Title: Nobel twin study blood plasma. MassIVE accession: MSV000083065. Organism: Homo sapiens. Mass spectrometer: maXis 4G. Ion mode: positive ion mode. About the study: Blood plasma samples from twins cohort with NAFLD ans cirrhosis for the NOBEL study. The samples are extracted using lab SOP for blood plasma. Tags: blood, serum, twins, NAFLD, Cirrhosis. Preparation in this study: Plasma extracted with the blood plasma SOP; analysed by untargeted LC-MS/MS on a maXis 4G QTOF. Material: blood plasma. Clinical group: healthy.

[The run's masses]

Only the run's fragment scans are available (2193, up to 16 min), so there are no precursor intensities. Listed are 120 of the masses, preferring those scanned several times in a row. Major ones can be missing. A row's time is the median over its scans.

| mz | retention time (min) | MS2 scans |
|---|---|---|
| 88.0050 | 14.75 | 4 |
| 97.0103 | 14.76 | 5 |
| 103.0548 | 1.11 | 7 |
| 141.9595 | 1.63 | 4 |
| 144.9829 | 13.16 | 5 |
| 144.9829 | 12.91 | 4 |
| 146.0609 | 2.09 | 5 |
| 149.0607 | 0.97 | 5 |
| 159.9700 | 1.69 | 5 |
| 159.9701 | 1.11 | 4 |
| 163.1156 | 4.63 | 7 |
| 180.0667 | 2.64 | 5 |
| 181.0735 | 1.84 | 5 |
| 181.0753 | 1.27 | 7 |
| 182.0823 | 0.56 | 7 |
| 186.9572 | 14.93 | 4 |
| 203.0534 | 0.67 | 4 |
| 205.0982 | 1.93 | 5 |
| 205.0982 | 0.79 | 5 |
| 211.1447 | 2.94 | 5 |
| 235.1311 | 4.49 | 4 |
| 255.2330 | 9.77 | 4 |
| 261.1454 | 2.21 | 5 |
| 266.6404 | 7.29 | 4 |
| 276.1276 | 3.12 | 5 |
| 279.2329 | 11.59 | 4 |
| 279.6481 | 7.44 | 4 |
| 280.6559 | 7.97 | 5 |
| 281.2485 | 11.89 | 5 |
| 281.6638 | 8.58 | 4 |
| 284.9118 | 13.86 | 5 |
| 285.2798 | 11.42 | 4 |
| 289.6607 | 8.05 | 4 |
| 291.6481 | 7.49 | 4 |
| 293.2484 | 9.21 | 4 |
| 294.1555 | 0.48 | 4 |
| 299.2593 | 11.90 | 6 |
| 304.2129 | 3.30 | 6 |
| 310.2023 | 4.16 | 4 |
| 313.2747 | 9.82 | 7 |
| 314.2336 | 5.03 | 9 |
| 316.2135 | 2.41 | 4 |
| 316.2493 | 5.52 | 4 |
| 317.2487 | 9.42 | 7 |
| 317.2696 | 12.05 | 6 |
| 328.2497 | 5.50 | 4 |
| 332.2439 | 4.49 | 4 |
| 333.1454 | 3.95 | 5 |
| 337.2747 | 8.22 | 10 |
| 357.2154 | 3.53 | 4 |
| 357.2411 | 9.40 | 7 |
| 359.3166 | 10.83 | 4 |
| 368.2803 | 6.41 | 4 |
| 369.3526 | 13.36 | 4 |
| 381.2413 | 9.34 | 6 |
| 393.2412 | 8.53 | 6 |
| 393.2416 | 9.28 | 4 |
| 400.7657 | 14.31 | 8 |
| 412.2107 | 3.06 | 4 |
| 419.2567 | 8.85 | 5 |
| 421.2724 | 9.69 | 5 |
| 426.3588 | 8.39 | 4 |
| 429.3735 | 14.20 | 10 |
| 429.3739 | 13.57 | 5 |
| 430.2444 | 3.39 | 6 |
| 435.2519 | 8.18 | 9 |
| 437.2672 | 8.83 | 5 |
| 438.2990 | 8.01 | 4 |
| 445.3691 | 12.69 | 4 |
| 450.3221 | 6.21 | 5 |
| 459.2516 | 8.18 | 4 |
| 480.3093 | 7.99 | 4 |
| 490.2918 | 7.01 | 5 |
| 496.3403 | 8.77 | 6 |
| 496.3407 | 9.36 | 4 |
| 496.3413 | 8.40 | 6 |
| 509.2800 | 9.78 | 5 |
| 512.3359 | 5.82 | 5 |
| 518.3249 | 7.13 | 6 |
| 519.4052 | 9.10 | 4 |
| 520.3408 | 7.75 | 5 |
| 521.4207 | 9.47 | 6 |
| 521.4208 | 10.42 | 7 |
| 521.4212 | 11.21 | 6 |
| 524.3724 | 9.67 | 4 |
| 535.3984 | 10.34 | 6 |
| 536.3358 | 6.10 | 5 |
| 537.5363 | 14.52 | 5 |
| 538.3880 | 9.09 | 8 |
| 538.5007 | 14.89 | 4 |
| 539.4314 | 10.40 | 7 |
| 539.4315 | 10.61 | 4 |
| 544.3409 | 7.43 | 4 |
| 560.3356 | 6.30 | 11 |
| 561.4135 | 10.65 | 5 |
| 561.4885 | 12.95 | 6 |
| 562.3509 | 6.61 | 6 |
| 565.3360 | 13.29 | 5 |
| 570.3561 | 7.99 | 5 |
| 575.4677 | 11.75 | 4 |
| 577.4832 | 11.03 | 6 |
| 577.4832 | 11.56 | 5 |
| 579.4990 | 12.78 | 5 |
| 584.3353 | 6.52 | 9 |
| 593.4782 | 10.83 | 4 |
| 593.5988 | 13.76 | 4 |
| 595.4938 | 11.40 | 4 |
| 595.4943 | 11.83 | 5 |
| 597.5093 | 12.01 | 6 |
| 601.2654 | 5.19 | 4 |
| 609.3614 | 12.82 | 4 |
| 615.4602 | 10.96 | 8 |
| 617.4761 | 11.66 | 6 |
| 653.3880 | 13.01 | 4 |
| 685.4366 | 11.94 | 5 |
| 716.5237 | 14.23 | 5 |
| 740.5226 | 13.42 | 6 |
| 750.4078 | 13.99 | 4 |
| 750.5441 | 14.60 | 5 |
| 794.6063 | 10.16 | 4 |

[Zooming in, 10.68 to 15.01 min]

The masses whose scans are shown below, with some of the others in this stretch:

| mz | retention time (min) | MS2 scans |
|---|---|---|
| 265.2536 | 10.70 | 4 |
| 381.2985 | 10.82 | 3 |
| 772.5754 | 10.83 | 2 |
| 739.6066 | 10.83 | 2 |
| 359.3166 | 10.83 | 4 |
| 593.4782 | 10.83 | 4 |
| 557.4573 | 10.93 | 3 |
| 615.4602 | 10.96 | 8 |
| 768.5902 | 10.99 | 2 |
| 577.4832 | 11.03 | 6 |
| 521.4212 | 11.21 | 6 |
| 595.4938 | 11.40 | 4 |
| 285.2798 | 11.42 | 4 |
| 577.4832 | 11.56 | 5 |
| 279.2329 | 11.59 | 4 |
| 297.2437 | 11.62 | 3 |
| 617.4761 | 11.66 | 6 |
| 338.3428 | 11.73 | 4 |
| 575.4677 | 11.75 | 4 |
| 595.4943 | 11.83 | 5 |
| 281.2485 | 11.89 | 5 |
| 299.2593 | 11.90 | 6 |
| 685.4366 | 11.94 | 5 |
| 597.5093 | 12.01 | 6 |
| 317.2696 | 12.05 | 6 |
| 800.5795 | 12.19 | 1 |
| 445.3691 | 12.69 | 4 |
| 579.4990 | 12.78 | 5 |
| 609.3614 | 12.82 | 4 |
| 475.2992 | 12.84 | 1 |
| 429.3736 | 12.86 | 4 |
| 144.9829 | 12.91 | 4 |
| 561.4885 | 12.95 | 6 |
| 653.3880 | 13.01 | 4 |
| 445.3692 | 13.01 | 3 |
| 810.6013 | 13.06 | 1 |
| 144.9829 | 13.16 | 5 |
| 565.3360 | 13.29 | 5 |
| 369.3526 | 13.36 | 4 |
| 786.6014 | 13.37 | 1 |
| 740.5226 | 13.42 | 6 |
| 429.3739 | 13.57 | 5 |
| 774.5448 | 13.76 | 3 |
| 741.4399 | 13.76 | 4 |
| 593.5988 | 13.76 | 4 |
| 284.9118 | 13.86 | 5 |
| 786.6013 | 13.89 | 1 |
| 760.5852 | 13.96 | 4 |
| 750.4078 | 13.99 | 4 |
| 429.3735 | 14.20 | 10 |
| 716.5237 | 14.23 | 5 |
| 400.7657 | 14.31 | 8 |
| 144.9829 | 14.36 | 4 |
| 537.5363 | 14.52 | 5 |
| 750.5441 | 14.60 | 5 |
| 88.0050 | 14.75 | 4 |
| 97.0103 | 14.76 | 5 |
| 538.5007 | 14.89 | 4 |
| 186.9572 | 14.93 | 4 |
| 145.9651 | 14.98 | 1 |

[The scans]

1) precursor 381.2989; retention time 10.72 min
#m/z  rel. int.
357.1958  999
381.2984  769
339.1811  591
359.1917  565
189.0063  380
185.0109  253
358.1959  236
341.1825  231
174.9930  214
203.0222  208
Ion formula probably C21H42NaO4+. This ion alone may not settle the call. Some main peaks are unassigned, so the spectrum may be mixed.

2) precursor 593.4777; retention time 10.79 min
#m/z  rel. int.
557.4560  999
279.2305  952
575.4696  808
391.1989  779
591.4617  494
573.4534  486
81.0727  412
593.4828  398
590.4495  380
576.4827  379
Ion formula probably C36H65O6+.

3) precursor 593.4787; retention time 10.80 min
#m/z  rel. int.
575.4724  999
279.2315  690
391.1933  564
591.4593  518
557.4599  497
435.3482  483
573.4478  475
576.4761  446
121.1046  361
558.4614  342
Ion formula probably C36H65O6+.

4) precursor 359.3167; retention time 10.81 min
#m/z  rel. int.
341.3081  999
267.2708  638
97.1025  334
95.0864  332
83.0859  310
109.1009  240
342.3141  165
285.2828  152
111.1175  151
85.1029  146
Tentative: MG 18:0 (C21H42O4, [M+H]+).
Annotated peaks:
- 83.0859: C6H11+
- 95.0864: C7H11+
- 97.1025: C7H13+
- 109.1009: C8H13+
- 111.1175: C8H15+
- 267.2708: C18H35O+ loss of C3H8O3
- 341.3081: C21H41O3+ loss of H2O

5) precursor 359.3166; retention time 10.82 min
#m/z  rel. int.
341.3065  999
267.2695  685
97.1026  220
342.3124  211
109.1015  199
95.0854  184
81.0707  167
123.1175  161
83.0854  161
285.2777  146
Level 3: C21H42O4 | [M+H]+ | MG 18:0 or isomer. Compound class: monoacylglycerol.
Annotated peaks:
- 81.0707: C6H9+
- 83.0854: C6H11+
- 95.0854: C7H11+
- 97.1026: C7H13+
- 109.1015: C8H13+
- 123.1175: C9H15+
- 267.2695: C18H35O+ loss of C3H8O3
- 341.3065: C21H41O3+ loss of H2O

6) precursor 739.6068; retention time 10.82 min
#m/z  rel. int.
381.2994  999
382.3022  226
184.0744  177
Appears at about the same time as scan 4, and the two masses fit one molecule, C21H42O4, as [M+H]+ there and [2M+Na]+ here. That would make the ion C42H84NaO8+.
Annotated peaks:
- 381.2994: C21H42NaO4+

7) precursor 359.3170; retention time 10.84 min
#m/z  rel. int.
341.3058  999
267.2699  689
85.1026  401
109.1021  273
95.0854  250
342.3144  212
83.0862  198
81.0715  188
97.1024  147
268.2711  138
Probably MG 18:0, C21H42O4, as [M+H]+. Estimated probability 0.76.
Annotated peaks:
- 83.0862: C6H11+
- 85.1026: C6H13+
- 95.0854: C7H11+
- 97.1024: C7H13+
- 109.1021: C8H13+
- 267.2699: C18H35O+ loss of C3H8O3
- 341.3058: C21H41O3+ loss of H2O

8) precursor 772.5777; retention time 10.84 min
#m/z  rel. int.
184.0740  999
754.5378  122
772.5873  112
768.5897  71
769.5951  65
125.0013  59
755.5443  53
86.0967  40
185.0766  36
Ion formula probably C43H81NO8P+.

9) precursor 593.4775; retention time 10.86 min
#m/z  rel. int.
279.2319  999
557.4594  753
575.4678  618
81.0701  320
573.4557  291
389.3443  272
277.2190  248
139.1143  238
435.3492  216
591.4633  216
The ion is C36H65O6+. Estimated probability 0.95.
Annotated peaks:
- 81.0701: C6H9+
- 277.2190: C18H29O2+
- 279.2319: C18H31O2+
- 389.3443: C26H45O2+
- 435.3492: C27H47O4+
- 557.4594: C36H61O4+ loss of 2 H2O
- 575.4678: C36H63O5+ loss of H2O

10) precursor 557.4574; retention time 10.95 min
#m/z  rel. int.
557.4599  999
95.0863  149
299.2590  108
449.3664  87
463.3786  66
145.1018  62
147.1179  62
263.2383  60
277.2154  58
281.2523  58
The ion is C36H61O4+. Estimated probability 0.93.
Annotated peaks:
- 95.0863: C7H11+
- 145.1018: C11H13+
- 147.1179: C11H15+
- 263.2383: C18H31O+
- 299.2590: C18H35O3+
- 449.3664: C28H49O4+
- 463.3786: C29H51O4+ loss of C7H10
- 557.4599: precursor
Candidates for C36H60O4 [M+H]+, with the chance of each:
- CC(O)COC1CC(C)(C)CC2C3=CCC4C5(C)CCC6OC(C)(C)OCC6(C)C5CCC4(C)C3(C)CCC12C, p=0.07
- CC(C)CCCC(C)C1CCC2C3CC=C4CC(OC(=O)CCCCCCCC(=O)O)CCC4(C)C3CCC12C, p=0.03
- other, p=0.90

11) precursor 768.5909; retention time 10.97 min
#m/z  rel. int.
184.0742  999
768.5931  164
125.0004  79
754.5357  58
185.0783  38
Lipid: PC O-36:4 (C44H82NO7P, [M+H]+).
Annotated peaks:
- 125.0004: C2H6O4P+
- 184.0742: C5H15NO4P+
- 768.5931: precursor

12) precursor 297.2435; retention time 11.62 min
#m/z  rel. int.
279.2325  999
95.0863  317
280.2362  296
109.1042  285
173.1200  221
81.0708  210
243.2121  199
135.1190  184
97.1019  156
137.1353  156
The ion is C18H33O3+. Estimated probability 1.00.
Annotated peaks:
- 81.0708: C6H9+
- 95.0863: C7H11+
- 97.1019: C7H13+
- 243.2121: C18H27+ loss of 3 H2O
- 279.2325: C18H31O2+ loss of H2O

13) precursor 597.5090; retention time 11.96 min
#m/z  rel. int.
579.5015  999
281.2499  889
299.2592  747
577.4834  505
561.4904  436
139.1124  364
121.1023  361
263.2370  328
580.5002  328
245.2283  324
Ion formula probably C36H69O6+. Estimated probability 0.81.
Annotated peaks:
- 121.1023: C9H13+
- 139.1124: C9H15O+
- 245.2283: C18H29+
- 263.2370: C18H31O+
- 281.2499: C18H33O2+
- 299.2592: C18H35O3+
- 561.4904: C36H65O4+ loss of 2 H2O
- 579.5015: C36H67O5+ loss of H2O

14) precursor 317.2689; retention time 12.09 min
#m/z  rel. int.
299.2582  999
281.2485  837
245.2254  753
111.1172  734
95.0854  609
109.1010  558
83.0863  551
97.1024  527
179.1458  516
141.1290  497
The ion is C18H37O4+. Estimated probability 1.00.
Annotated peaks:
- 83.0863: C6H11+
- 95.0854: C7H11+
- 97.1024: C7H13+
- 109.1010: C8H13+
- 111.1172: C8H15+
- 141.1290: C9H17O+
- 281.2485: C18H33O2+ loss of 2 H2O
- 299.2582: C18H35O3+ loss of H2O

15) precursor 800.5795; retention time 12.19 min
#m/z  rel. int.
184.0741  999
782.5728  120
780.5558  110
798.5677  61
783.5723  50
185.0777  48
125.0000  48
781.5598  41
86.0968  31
Ion formula probably C44H83NO9P+. Estimated probability 0.88. Likely class: Glycerophospholipids.
Annotated peaks:
- 125.0000: C2H6O4P+
- 184.0741: C5H15NO4P+
- 782.5728: C44H81NO8P+ loss of H2O

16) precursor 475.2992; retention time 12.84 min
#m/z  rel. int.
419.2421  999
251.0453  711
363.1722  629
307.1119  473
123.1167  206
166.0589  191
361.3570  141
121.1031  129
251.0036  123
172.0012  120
Ion formula probably C28H44O4P+.

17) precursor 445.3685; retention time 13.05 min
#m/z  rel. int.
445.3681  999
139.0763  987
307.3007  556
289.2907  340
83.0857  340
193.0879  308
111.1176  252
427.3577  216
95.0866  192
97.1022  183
The ion is C29H49O3+. Estimated probability 0.94.
Annotated peaks:
- 83.0857: C6H11+
- 95.0866: C7H11+
- 97.1022: C7H13+
- 111.1176: C8H15+
- 139.0763: C8H11O2+
- 193.0879: C11H13O3+
- 289.2907: C21H37+
- 307.3007: C21H39O+
- 427.3577: C29H47O2+ loss of H2O
- 445.3681: precursor

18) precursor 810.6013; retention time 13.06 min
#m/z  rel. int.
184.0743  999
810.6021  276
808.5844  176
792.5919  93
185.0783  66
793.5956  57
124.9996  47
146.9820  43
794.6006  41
Ion C46H85NO8P+, likely [M+H]+ of C46H84NO8P; structure open. Estimated probability 0.90. Likely class: Glycerophospholipids. This scan alone may not settle the call.
Annotated peaks:
- 124.9996: C2H6O4P+
- 184.0743: C5H15NO4P+
- 792.5919: C46H83NO7P+ loss of H2O
- 810.6021: precursor

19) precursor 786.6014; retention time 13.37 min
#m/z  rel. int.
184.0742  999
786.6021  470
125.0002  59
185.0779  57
The ion is C44H85NO8P+. Estimated probability 1.00.
Annotated peaks:
- 125.0002: C2H6O4P+
- 184.0742: C5H15NO4P+
- 786.6021: precursor

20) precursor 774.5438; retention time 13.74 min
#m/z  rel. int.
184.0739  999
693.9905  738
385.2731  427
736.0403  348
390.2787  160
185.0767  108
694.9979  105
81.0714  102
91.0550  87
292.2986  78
The ion is C45H77NO7P+. Estimated probability 0.94. Likely class: Glycerophospholipids.
Annotated peaks:
- 91.0550: C7H7+
- 184.0739: C5H15NO4P+
- 385.2731: C18H42O6P+
- 390.2787: C20H41NO4P+

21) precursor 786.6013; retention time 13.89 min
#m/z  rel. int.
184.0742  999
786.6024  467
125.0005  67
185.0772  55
The ion is C44H85NO8P+. Estimated probability 1.00. Likely class: Glycerophospholipids.
Annotated peaks:
- 125.0005: C2H6O4P+
- 184.0742: C5H15NO4P+
- 786.6024: precursor

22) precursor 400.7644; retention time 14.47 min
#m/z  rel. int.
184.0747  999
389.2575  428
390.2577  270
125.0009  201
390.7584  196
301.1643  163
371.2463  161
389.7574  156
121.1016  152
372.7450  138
By mass alone: 121.1016 C9H13+. Formula: undetermined. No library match.

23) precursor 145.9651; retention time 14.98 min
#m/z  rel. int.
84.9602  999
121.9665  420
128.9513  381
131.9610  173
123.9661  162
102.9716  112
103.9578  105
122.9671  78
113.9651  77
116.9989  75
Likely inorganic or metal-containing ion. Estimated probability 0.65.

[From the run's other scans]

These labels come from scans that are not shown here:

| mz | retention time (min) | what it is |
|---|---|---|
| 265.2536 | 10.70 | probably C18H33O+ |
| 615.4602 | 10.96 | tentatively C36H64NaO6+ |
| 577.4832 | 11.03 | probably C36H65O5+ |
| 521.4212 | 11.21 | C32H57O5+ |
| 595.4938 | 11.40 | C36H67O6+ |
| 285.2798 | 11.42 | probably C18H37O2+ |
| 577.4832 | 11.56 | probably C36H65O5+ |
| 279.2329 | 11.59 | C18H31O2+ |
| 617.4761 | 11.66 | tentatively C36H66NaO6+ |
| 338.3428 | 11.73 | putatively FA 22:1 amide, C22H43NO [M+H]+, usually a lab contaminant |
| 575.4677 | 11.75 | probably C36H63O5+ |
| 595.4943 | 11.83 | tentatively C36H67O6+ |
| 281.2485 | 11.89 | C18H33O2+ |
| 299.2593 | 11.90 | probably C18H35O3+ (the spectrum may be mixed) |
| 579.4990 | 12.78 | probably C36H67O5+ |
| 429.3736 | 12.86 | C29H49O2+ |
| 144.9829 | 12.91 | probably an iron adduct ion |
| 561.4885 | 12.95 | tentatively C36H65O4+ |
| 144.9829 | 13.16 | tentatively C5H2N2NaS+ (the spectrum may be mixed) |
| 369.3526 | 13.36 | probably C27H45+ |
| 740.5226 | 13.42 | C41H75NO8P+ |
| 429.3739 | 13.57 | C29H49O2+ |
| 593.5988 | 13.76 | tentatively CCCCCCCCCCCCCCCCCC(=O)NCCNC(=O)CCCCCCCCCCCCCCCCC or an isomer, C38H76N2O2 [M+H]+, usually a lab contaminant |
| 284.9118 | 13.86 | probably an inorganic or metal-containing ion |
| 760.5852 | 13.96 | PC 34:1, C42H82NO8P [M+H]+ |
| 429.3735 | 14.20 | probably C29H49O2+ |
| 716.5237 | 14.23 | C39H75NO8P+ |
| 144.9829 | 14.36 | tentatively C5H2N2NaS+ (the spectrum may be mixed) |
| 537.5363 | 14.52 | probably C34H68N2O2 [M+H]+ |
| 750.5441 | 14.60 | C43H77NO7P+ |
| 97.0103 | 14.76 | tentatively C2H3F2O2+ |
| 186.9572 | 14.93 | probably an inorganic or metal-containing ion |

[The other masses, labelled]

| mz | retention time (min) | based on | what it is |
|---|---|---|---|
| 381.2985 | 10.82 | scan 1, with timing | probably [M+Na]+ of the molecule that gives 359.3166 (likely MG 18:0) |
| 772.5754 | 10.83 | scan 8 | perhaps an isotope peak of C43H81NO8P+ |
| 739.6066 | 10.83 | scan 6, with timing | probably [2M+Na]+ of the molecule that gives 359.3166 (likely MG 18:0) |
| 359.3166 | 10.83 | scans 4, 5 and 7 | likely MG 18:0, C21H42O4 [M+H]+ |
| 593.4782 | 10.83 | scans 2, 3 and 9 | tentatively C36H65O6+ |
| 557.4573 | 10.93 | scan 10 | C36H61O4+ |
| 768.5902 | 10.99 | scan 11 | PC O-36:4, C44H82NO7P [M+H]+ |
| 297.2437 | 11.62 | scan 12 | C18H33O3+ |
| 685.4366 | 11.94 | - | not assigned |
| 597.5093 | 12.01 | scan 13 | tentatively C36H69O6+ |
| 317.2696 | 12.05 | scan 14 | C18H37O4+ |
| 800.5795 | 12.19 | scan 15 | tentatively C44H83NO9P+ |
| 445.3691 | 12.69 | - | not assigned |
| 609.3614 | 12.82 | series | probably an ethoxylated polymer, in a series 44.026 Da apart in neutral mass |
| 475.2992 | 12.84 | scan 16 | tentatively C28H44O4P+ |
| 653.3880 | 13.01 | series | probably an ethoxylated polymer, in a series 44.026 Da apart in neutral mass |
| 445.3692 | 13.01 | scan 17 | C29H49O3+ |
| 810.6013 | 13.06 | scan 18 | probably C46H84NO8P [M+H]+ |
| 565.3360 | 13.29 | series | probably an ethoxylated polymer, in a series 44.026 Da apart in neutral mass |
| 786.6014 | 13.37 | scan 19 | C44H85NO8P+ |
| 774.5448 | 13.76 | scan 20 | C45H77NO7P+ |
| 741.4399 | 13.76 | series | probably an ethoxylated polymer, in a series 44.026 Da apart in neutral mass |
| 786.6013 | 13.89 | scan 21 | C44H85NO8P+ |
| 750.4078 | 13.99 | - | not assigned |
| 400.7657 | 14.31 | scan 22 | not assigned |
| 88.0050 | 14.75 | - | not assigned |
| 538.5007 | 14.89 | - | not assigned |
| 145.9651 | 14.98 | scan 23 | probably an inorganic or metal-containing ion |

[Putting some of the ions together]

- At 10.83 min, 3 masses probably come from one molecule, likely MG 18:0 (C21H42O4): 359.3166 [M+H]+, 381.2985 [M+Na]+ and 739.6066 [2M+Na]+.